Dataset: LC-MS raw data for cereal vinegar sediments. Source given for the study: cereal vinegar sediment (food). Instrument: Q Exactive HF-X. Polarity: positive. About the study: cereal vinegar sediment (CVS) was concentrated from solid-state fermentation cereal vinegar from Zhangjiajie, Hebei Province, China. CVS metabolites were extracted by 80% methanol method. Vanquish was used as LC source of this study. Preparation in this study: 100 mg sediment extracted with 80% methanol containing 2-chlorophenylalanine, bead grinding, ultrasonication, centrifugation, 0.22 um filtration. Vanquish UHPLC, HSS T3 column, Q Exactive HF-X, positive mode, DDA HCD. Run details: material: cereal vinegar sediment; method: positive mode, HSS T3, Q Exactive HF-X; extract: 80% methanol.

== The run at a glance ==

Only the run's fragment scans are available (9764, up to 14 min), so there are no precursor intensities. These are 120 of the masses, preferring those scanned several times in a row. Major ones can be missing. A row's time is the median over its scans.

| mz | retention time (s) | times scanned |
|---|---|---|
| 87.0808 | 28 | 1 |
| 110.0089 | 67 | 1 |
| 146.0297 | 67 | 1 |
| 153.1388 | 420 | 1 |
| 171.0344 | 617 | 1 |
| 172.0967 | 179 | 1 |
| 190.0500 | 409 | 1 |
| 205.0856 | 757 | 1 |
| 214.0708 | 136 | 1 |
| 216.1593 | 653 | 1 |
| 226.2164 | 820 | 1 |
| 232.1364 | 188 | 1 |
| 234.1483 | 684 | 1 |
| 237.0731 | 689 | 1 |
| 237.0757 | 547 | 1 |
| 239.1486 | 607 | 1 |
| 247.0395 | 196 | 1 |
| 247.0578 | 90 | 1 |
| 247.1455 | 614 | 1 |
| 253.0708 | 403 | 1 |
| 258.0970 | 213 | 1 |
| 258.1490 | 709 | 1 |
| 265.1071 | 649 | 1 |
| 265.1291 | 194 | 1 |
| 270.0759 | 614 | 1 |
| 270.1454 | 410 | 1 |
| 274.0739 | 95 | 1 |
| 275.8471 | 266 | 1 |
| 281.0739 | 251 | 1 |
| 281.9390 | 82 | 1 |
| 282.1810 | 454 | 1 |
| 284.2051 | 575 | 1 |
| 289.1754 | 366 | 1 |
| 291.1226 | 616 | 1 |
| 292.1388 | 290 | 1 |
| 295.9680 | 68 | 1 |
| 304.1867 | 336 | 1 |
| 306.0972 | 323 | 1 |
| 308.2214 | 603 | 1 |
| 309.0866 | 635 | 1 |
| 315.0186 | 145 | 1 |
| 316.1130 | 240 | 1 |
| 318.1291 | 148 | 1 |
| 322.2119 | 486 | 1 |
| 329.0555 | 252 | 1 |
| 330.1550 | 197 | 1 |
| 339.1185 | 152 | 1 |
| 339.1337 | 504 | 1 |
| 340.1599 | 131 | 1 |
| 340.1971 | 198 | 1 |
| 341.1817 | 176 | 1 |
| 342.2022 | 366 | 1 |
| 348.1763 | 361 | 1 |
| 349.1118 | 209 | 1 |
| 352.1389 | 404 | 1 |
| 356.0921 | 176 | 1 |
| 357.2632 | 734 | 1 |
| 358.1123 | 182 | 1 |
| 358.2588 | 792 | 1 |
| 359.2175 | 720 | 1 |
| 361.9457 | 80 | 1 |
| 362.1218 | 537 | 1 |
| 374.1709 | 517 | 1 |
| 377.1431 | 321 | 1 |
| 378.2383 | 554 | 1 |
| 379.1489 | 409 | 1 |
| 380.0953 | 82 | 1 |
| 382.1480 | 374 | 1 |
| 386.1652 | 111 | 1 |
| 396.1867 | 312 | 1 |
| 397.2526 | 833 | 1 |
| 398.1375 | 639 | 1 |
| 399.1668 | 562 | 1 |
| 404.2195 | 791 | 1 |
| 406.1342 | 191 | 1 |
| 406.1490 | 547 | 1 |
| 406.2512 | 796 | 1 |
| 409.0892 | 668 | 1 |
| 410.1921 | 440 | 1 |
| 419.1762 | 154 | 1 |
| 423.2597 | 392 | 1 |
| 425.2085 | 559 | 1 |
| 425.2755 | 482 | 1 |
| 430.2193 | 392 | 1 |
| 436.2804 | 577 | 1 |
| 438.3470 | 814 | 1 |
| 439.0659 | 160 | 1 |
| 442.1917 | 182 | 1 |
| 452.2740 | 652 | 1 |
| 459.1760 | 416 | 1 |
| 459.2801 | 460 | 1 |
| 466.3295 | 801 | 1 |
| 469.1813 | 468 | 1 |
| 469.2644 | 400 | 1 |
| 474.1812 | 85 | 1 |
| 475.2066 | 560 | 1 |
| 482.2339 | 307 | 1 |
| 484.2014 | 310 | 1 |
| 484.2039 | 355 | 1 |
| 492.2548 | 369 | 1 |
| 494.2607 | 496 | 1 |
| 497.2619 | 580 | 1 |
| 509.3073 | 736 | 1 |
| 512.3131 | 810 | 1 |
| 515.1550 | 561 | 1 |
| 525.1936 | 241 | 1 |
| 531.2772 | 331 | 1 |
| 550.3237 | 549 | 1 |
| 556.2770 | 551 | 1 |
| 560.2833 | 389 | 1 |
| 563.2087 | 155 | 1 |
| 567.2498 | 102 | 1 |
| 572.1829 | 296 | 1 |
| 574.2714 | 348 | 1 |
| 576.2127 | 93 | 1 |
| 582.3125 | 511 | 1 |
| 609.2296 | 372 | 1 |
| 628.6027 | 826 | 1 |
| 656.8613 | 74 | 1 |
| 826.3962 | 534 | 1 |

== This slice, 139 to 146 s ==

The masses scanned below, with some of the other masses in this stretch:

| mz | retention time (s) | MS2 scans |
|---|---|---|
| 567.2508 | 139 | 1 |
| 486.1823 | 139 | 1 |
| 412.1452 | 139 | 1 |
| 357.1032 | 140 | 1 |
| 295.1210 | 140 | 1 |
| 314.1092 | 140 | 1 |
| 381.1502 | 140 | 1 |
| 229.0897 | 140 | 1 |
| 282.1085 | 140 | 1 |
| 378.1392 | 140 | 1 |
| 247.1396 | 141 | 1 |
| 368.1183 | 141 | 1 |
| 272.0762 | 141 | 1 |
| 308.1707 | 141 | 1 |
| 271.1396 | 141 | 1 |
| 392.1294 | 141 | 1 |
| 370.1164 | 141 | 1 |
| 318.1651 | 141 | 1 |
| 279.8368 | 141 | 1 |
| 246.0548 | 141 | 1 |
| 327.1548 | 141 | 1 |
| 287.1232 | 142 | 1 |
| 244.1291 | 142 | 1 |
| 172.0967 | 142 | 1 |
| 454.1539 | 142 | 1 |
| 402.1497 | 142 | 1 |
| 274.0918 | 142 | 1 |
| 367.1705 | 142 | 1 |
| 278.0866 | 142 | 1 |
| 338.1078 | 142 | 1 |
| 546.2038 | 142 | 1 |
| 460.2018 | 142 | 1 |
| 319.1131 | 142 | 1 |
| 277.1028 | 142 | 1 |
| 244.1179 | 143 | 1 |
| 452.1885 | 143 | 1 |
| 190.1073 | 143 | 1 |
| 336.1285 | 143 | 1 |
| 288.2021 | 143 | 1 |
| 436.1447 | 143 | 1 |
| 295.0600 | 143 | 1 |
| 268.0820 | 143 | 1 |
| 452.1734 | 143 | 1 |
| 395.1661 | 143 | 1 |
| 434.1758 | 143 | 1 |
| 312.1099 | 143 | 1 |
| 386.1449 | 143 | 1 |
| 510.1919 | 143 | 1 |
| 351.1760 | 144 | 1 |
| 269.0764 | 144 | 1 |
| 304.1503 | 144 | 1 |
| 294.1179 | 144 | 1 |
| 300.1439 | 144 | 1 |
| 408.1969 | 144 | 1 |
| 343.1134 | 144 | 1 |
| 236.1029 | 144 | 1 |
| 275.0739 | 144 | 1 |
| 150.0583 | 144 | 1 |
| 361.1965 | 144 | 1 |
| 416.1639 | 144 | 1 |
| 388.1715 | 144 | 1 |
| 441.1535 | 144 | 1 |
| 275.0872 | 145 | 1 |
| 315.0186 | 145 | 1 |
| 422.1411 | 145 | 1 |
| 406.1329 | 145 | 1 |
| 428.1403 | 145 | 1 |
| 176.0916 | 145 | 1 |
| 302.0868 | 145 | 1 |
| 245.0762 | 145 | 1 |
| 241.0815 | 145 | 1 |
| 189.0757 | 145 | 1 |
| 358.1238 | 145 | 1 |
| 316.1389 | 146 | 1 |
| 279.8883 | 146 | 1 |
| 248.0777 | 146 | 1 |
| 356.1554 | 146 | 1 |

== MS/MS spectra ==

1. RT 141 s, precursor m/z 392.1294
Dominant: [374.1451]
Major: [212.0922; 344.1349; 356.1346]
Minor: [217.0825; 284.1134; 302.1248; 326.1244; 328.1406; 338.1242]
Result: Ion formula C14H22N3O10+; adduct and structure open. This scan alone may not settle the call. Much of the strong signal is not assigned to this ion.

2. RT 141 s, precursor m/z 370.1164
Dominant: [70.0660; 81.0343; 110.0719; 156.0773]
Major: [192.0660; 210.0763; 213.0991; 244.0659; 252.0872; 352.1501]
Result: Fragments with one fitting formula: 156.0773 C6H10N3O2+, 110.0719 C5H8N3+, 81.0343 C5H5O+, 70.0660 C4H8N+. Often a marker: 110.0719 (histidine immonium), 70.0660 (proline immonium); isomers are possible. Formula: undetermined. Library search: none.

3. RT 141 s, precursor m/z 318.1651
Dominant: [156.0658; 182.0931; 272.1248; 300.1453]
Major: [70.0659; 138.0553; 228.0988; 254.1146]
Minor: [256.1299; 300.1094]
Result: Losses from the precursor: C2H6O to 272.1248. Fragments with one fitting formula: 138.0553 C7H8NO2+, 70.0659 C4H8N+. Often a marker: 70.0659 (proline immonium); isomers are possible. Formula: undetermined. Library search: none.

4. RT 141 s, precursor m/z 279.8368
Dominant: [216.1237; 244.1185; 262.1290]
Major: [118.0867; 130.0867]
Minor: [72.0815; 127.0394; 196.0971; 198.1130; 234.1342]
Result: Fragments with one fitting formula: 72.0815 C4H10N+. Formula: undetermined. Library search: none.

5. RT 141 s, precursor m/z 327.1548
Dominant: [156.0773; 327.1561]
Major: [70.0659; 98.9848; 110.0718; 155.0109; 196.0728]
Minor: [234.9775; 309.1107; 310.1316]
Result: Fragments with one fitting formula: 156.0773 C6H10N3O2+, 110.0718 C5H8N3+, 70.0659 C4H8N+. Often a marker: 110.0718 (histidine immonium), 70.0659 (proline immonium); isomers are possible. Formula: undetermined. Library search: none.

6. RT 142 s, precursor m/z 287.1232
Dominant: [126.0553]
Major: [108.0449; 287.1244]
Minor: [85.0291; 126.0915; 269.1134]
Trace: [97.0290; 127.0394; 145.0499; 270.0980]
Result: Ion formula C12H19N2O6+; adduct and structure open.
Fragment ions:
- m/z 85.0291 C4H5O2+
- m/z 97.0290 C5H5O2+
- m/z 108.0449 C6H6NO+
- m/z 126.0553 C6H8NO2+
- m/z 126.0915 C7H12NO+
- m/z 127.0394 C6H7O3+
- m/z 145.0499 C6H9O4+
- m/z 269.1134 C12H17N2O5+ loss of H2O
- m/z 287.1244 C12H19N2O6+ (precursor)

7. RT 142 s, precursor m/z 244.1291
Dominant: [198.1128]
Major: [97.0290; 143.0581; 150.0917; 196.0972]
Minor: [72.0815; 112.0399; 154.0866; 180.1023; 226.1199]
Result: Ion formula probably C10H18N3O4+.

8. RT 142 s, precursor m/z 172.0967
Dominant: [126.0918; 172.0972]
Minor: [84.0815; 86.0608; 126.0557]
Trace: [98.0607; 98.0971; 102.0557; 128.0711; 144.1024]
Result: Ion formula C8H14NO3+; adduct and structure open.
Fragment ions:
- m/z 84.0815 C5H10N+ loss of C3H4O3
- m/z 86.0608 C4H8NO+ loss of C4H6O2
- m/z 98.0971 C6H12N+ loss of C2H2O3
- m/z 126.0557 C6H8NO2+ loss of C2H6O
- m/z 126.0918 C7H12NO+ loss of CH2O2
- m/z 144.1024 C7H14NO2+ loss of CO
- m/z 172.0972 C8H14NO3+ (precursor)

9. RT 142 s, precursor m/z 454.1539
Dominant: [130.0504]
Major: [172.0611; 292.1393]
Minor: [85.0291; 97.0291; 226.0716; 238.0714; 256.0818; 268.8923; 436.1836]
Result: Likely formula C17H27NO13 ([M+H]+, ion C17H28NO13+).
Fragment ions:
- m/z 85.0291 C4H5O2+
- m/z 97.0291 C5H5O2+
- m/z 130.0504 C5H8NO3+
- m/z 172.0611 C7H10NO4+
- m/z 226.0716 C10H12NO5+
- m/z 238.0714 C11H12NO5+
- m/z 256.0818 C11H14NO6+

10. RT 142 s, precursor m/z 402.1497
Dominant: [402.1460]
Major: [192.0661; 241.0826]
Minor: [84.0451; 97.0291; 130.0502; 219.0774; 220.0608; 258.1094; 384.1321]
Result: Fragments with one fitting formula: 130.0502 C5H8NO3+, 97.0291 C5H5O2+, 84.0451 C4H6NO+. Often a marker: 84.0451 (glutamate or glutamine fragment); isomers are possible. Formula: undetermined. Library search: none.

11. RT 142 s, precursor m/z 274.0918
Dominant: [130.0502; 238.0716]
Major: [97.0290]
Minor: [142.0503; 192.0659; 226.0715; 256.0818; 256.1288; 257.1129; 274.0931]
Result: Ion formula C11H16NO7+; adduct and structure open.
Fragment ions:
- m/z 97.0290 C5H5O2+
- m/z 130.0502 C5H8NO3+
- m/z 142.0503 C6H8NO3+
- m/z 192.0659 C10H10NO3+
- m/z 226.0715 C10H12NO5+ loss of CH4O2
- m/z 238.0716 C11H12NO5+ loss of 2 H2O
- m/z 256.0818 C11H14NO6+ loss of H2O
- m/z 274.0931 C11H16NO7+ (precursor)

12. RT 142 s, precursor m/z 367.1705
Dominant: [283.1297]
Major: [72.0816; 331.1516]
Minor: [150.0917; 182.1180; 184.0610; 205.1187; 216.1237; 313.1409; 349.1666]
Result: Likely formula C14H26N2O9 ([M+H]+, ion C14H27N2O9+).
Fragment ions:
- m/z 72.0816 C4H10N+
- m/z 150.0917 C9H12NO+
- m/z 182.1180 C10H16NO2+
- m/z 184.0610 C8H10NO4+
- m/z 205.1187 C8H17N2O4+
- m/z 216.1237 C10H18NO4+
- m/z 283.1297 C13H19N2O5+
- m/z 313.1409 C14H21N2O6+ loss of 3 H2O
- m/z 331.1516 C14H23N2O7+ loss of 2 H2O

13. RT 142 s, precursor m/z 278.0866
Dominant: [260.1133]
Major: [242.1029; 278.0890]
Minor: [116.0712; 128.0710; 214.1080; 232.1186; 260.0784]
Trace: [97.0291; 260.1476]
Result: Ion formula probably C10H16NO8+. Much of the strong signal is not assigned to this ion.

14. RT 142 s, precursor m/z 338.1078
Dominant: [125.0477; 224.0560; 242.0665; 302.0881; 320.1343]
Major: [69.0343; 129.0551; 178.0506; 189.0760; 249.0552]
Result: Ion formula C12H20NO10+; adduct and structure open.
Fragment ions:
- m/z 69.0343 C4H5O+
- m/z 125.0477 C6H7NO2+•
- m/z 129.0551 C6H9O3+
- m/z 178.0506 C9H8NO3+
- m/z 189.0760 C8H13O5+
- m/z 224.0560 C10H10NO5+
- m/z 242.0665 C10H12NO6+
- m/z 302.0881 C12H16NO8+ loss of 2 H2O

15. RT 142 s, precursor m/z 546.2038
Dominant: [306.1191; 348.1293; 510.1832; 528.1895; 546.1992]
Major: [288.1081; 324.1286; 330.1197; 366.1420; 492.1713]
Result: Losses from the precursor: C6H12O6 to 366.1420. Formula: undetermined. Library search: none.

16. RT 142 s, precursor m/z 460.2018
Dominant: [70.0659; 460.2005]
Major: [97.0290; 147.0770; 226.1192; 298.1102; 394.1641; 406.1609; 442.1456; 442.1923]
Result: Fragments with one fitting formula: 147.0770 C5H11N2O3+, 97.0290 C5H5O2+, 70.0659 C4H8N+. Often a marker: 70.0659 (proline immonium); isomers are possible. Tentative formulas, best first: C22H30N5O4S+, score 0.16. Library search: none.

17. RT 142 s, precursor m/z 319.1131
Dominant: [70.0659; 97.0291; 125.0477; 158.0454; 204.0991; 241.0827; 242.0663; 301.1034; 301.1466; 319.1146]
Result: Ion formula probably C12H19N2O8+. This ion alone may not settle the call.
Fragment ions:
- m/z 70.0659 C4H8N+
- m/z 97.0291 C5H5O2+
- m/z 125.0477 C6H7NO2+•
- m/z 158.0454 C6H8NO4+
- m/z 241.0827 C10H13N2O5+ loss of C2H6O3
- m/z 242.0663 C10H12NO6+ loss of C2H7NO2
- m/z 301.1034 C12H17N2O7+ loss of H2O
- m/z 319.1146 C12H19N2O8+ (precursor)

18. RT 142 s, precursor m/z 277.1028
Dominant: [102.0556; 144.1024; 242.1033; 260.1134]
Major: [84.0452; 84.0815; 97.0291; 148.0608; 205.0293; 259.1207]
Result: Ion formula probably C10H17N2O7+. Likely class: Carboxylic acids and derivatives.
Chance of each structure for C10H16N2O7 [M+H]+:
- 0.13 Glu-glu, NC(CCC(=O)O)C(=O)NC(CCC(=O)O)C(=O)O
- 0.07 .gamma.-Glutamyl-L-glutamic Acid, NC(CCC(=O)NC(CCC(=O)O)C(=O)O)C(=O)O
- 0.80 something else
Fragment ions:
- m/z 84.0452 C4H6NO+
- m/z 84.0815 C5H10N+
- m/z 97.0291 C5H5O2+
- m/z 102.0556 C4H8NO2+
- m/z 144.1024 C7H14NO2+
- m/z 148.0608 C5H10NO4+

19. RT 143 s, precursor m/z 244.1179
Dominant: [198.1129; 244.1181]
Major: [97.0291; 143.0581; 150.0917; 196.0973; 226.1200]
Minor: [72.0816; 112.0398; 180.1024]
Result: Ion formula C11H18NO5+; adduct and structure open. Likely class: Carboxylic acids and derivatives.
Fragment ions:
- m/z 72.0816 C4H10N+
- m/z 97.0291 C5H5O2+
- m/z 112.0398 C5H6NO2+
- m/z 150.0917 C9H12NO+ loss of C2H6O4
- m/z 180.1024 C10H14NO2+ loss of CH2O2 + H2O
- m/z 196.0973 C10H14NO3+ loss of CH4O2
- m/z 198.1129 C10H16NO3+ loss of CH2O2
- m/z 244.1181 C11H18NO5+ (precursor)

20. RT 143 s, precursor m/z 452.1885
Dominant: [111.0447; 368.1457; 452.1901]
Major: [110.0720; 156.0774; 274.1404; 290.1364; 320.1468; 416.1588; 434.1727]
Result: Losses from the precursor: C6H10O5 to 290.1364. Fragments with one fitting formula: 156.0774 C6H10N3O2+, 111.0447 C6H7O2+, 110.0720 C5H8N3+. Often a marker: 110.0720 (histidine immonium); isomers are possible. Tentative formulas, best first: C18H26N7O7+, score 0.21. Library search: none.

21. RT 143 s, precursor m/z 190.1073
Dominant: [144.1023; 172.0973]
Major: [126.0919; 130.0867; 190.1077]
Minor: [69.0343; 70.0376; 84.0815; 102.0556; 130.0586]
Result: Ion formula C8H16NO4+; adduct and structure open.
Fragment ions:
- m/z 69.0343 C4H5O+
- m/z 84.0815 C5H10N+
- m/z 102.0556 C4H8NO2+ loss of C4H8O2
- m/z 126.0919 C7H12NO+ loss of CH2O2 + H2O
- m/z 130.0867 C6H12NO2+ loss of C2H4O2
- m/z 144.1023 C7H14NO2+ loss of CH2O2
- m/z 172.0973 C8H14NO3+ loss of H2O
- m/z 190.1077 C8H16NO4+ (precursor)

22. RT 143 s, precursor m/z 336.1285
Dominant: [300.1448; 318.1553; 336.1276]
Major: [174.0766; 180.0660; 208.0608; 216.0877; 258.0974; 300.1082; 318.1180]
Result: Losses from the precursor: 2 H2O to 300.1082, C6H10O5 to 174.0766. Formula: undetermined. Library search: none.

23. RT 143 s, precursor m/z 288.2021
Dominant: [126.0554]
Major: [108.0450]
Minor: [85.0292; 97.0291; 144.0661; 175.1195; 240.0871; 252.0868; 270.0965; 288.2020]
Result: Fragments with one fitting formula: 85.0292 C4H5O2+. Formula: undetermined. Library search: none.

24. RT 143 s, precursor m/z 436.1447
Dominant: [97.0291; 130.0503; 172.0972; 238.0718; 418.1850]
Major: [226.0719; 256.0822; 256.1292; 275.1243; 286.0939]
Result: Ion formula C17H26NO12+; adduct and structure open.
Fragment ions:
- m/z 97.0291 C5H5O2+
- m/z 130.0503 C5H8NO3+
- m/z 172.0972 C8H14NO3+
- m/z 226.0719 C10H12NO5+
- m/z 238.0718 C11H12NO5+
- m/z 256.0822 C11H14NO6+
- m/z 286.0939 C12H16NO7+

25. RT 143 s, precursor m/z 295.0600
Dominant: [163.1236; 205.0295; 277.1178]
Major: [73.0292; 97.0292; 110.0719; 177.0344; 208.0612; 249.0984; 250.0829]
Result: Fragments with one fitting formula: 110.0719 C5H8N3+, 97.0292 C5H5O2+, 73.0292 C3H5O2+. Often a marker: 110.0719 (histidine immonium); isomers are possible. Formula: undetermined. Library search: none.

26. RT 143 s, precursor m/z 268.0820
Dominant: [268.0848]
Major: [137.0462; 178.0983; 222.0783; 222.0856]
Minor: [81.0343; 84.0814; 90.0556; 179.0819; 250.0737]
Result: Losses from the precursor: H2O to 250.0737, CH2O2 to 222.0783. Fragments with one fitting formula: 137.0462 C5H5N4O+, 90.0556 C3H8NO2+, 84.0814 C5H10N+, 81.0343 C5H5O+. Often a marker: 84.0814 (lysine or pipecolate immonium); isomers are possible. Formula: undetermined. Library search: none.

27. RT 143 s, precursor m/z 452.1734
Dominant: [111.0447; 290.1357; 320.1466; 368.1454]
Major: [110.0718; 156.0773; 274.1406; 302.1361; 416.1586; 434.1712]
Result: Fragments with one fitting formula: 156.0773 C6H10N3O2+, 111.0447 C6H7O2+, 110.0718 C5H8N3+. Often a marker: 110.0718 (histidine immonium); isomers are possible. Formula: undetermined. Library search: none.

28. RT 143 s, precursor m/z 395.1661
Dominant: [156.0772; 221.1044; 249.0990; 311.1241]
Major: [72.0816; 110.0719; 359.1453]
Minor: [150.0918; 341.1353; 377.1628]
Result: Likely formula C15H26N2O10 ([M+H]+, ion C15H27N2O10+).
Chance of each structure for C15H26N2O10 [M+H]+:
- 0.14 CC(C)C(NCC1(O)OCC(O)C(O)C1O)C(=O)NC(CC(=O)O)C(=O)O
- 0.86 something else
Fragment ions:
- m/z 72.0816 C4H10N+
- m/z 150.0918 C9H12NO+
- m/z 249.0990 C10H17O7+
- m/z 311.1241 C14H19N2O6+
- m/z 341.1353 C15H21N2O7+ loss of 3 H2O
- m/z 359.1453 C15H23N2O8+ loss of 2 H2O

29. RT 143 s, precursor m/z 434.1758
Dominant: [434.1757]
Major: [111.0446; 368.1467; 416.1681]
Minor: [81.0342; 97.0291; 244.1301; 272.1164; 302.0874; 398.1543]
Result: Losses from the precursor: H2O to 416.1681. Fragments with one fitting formula: 111.0446 C6H7O2+, 97.0291 C5H5O2+, 81.0342 C5H5O+. Tentative formulas, best first: C17H28N3O10+, score 0.44. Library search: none.

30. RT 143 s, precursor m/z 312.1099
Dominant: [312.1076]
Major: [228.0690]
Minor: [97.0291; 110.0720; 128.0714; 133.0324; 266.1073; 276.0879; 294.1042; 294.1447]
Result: Fragments with one fitting formula: 128.0714 C6H10NO2+, 110.0720 C5H8N3+, 97.0291 C5H5O2+. Often a marker: 110.0720 (histidine immonium); isomers are possible. Formula: undetermined. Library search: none.

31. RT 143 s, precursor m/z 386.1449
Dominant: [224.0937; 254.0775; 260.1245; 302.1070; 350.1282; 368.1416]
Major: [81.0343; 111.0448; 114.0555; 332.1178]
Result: Losses from the precursor: C6H10O5 to 224.0937. Fragments with one fitting formula: 114.0555 C5H8NO2+, 111.0448 C6H7O2+, 81.0343 C5H5O+. Formula: undetermined. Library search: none.

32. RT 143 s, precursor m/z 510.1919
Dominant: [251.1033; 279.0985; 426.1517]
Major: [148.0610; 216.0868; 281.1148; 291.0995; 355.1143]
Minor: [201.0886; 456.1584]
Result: Fragments with one fitting formula: 148.0610 C5H10NO4+. Formula: undetermined. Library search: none.

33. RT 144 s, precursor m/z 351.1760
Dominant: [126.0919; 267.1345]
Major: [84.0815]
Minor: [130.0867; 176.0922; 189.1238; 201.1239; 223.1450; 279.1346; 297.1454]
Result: Likely formula C14H26N2O8 ([M+H]+, ion C14H27N2O8+).
Fragment ions:
- m/z 84.0815 C5H10N+
- m/z 126.0919 C7H12NO+
- m/z 130.0867 C6H12NO2+
- m/z 176.0922 C7H14NO4+
- m/z 189.1238 C8H17N2O3+
- m/z 201.1239 C9H17N2O3+
- m/z 223.1450 C12H19N2O2+
- m/z 267.1345 C13H19N2O4+
- m/z 279.1346 C14H19N2O4+
- m/z 297.1454 C14H21N2O5+ loss of 3 H2O

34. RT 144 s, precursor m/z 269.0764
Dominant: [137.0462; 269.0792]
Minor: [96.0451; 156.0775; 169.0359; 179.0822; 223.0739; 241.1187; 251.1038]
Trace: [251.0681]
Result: Ion formula probably C11H13N2O6+.

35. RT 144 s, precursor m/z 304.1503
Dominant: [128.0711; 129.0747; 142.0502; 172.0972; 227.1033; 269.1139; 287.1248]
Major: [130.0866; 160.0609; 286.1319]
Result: Ion formula C12H22N3O6+; adduct and structure open.
Fragment ions:
- m/z 128.0711 C6H10NO2+
- m/z 130.0866 C6H12NO2+
- m/z 142.0502 C6H8NO3+
- m/z 160.0609 C6H10NO4+
- m/z 172.0972 C8H14NO3+
- m/z 227.1033 C10H15N2O4+ loss of C2H7NO2
- m/z 269.1139 C12H17N2O5+ loss of H2O + NH3
- m/z 287.1248 C12H19N2O6+ loss of NH3

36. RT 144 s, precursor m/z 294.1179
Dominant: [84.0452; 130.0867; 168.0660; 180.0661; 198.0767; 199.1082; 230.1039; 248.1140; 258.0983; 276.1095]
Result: Likely formula C11H19NO8 ([M+H]+, ion C11H20NO8+).
Fragment ions:
- m/z 84.0452 C4H6NO+
- m/z 130.0867 C6H12NO2+
- m/z 168.0660 C8H10NO3+
- m/z 180.0661 C9H10NO3+
- m/z 198.0767 C9H12NO4+
- m/z 230.1039 C10H16NO5+ loss of CH2O2 + H2O
- m/z 248.1140 C10H18NO6+ loss of CH2O2
- m/z 258.0983 C11H16NO6+ loss of 2 H2O
- m/z 276.1095 C11H18NO7+ loss of H2O

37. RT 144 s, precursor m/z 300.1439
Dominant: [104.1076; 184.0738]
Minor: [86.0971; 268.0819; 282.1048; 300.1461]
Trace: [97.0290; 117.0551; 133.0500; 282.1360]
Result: The ion is best explained as C14H22NO6+.
Fragment ions:
- m/z 86.0971 C5H12N+
- m/z 104.1076 C5H14NO+
- m/z 117.0551 C5H9O3+
- m/z 300.1461 C14H22NO6+ (precursor)

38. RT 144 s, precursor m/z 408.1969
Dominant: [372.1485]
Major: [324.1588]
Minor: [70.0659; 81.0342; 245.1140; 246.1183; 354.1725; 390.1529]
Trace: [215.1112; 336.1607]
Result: Ion formula probably C16H30N3O9+. This ion alone may not settle the call. Much of the strong signal is not assigned to this ion.

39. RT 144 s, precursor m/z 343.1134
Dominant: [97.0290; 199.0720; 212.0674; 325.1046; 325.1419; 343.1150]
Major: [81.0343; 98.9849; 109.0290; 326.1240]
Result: Ion formula C14H19N2O8+; adduct and structure open. This ion alone may not settle the call.
Fragment ions:
- m/z 81.0343 C5H5O+
- m/z 97.0290 C5H5O2+
- m/z 109.0290 C6H5O2+
- m/z 199.0720 C8H11N2O4+
- m/z 325.1046 C14H17N2O7+ loss of H2O
- m/z 343.1150 C14H19N2O8+ (precursor)

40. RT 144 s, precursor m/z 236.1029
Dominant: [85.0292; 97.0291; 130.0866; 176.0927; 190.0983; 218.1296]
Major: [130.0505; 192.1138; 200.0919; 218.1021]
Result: Losses from the precursor: CO2 to 192.1138, CH2O2 to 190.0983. Fragments with one fitting formula: 130.0866 C6H12NO2+, 130.0505 C5H8NO3+, 97.0291 C5H5O2+, 85.0292 C4H5O2+. Formula: undetermined. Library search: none.

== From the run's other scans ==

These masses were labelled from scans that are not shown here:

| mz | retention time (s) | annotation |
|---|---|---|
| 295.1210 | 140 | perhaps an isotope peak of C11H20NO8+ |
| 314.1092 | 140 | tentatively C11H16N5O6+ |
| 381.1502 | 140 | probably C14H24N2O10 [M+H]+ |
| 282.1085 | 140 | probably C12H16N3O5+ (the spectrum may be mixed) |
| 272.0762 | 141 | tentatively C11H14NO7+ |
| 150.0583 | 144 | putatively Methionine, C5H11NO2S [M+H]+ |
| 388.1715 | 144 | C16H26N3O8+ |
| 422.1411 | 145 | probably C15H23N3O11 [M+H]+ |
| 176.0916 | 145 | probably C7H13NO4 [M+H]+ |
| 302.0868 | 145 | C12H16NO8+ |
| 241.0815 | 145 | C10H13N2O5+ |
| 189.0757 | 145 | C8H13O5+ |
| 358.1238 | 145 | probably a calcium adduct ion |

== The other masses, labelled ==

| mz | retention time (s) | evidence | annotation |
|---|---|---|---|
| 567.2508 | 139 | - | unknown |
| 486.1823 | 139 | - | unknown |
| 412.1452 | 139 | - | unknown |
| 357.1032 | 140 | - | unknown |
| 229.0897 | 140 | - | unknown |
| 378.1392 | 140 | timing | probably [M+H-NH3]+ of the molecule that gives 395.1661 (C15H26N2O10) |
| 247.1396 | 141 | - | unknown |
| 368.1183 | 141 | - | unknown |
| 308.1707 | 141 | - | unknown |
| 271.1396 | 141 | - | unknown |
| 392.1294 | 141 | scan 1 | probably C14H22N3O10+ (the spectrum may be mixed) |
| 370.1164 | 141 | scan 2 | unknown |
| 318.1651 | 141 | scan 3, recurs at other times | unknown (perhaps background, or a peak's tail) |
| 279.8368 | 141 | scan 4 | unknown |
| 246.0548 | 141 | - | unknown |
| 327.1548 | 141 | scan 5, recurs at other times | unknown (perhaps background, or a peak's tail) |
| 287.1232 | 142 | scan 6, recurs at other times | C12H19N2O6+ (perhaps background, or a peak's tail) |
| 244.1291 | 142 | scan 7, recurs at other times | tentatively C10H18N3O4+ (perhaps background, or a peak's tail) |
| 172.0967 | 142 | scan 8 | C8H14NO3+ |
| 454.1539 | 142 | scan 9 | probably C17H27NO13 [M+H]+ |
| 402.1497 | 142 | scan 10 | unknown |
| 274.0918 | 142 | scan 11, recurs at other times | C11H16NO7+ (perhaps background, or a peak's tail) |
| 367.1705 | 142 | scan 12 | probably C14H26N2O9 [M+H]+ |
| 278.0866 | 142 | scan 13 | tentatively C10H16NO8+ (the spectrum may be mixed) |
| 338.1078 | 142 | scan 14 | C12H20NO10+ |
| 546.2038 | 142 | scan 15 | unknown |
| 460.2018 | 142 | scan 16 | unknown |
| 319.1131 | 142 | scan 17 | tentatively C12H19N2O8+ |
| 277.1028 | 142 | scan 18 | tentatively C10H17N2O7+ |
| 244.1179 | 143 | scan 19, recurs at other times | C11H18NO5+ (perhaps background, or a peak's tail) |
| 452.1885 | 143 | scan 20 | unknown |
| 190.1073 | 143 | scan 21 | C8H16NO4+ |
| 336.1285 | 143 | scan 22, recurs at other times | unknown (perhaps background, or a peak's tail) |
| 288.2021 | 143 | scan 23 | unknown |
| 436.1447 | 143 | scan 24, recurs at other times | C17H26NO12+ (perhaps background, or a peak's tail) |
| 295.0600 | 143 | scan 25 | unknown |
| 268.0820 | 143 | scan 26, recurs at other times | unknown (perhaps background, or a peak's tail) |
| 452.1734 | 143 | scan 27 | unknown |
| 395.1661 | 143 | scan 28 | probably C15H26N2O10 [M+H]+ |
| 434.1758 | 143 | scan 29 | unknown |
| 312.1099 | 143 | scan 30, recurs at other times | unknown (perhaps background, or a peak's tail) |
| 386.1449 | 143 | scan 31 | unknown |
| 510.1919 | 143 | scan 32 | unknown |
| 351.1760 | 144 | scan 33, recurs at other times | probably C14H26N2O8 [M+H]+ (perhaps background, or a peak's tail) |
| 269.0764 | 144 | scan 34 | tentatively C11H13N2O6+ |
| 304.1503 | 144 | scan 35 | C12H22N3O6+ |
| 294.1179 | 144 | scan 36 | probably C11H19NO8 [M+H]+ |
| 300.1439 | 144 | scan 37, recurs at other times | C14H22NO6+ (perhaps background, or a peak's tail) |
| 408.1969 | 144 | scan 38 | tentatively C16H30N3O9+ (the spectrum may be mixed) |
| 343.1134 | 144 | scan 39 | probably C14H19N2O8+ |
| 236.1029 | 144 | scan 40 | unknown |
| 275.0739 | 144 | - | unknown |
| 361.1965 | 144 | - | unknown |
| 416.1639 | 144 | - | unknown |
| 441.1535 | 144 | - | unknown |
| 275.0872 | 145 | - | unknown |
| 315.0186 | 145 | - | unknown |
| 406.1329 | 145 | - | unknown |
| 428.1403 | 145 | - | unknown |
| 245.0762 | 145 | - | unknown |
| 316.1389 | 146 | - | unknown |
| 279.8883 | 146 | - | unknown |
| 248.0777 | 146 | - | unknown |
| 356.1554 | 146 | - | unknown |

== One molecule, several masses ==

- At 143 s, 2 masses probably come from one molecule, C15H26N2O10: 395.1661 [M+H]+ and 378.1392 [M+H-NH3]+.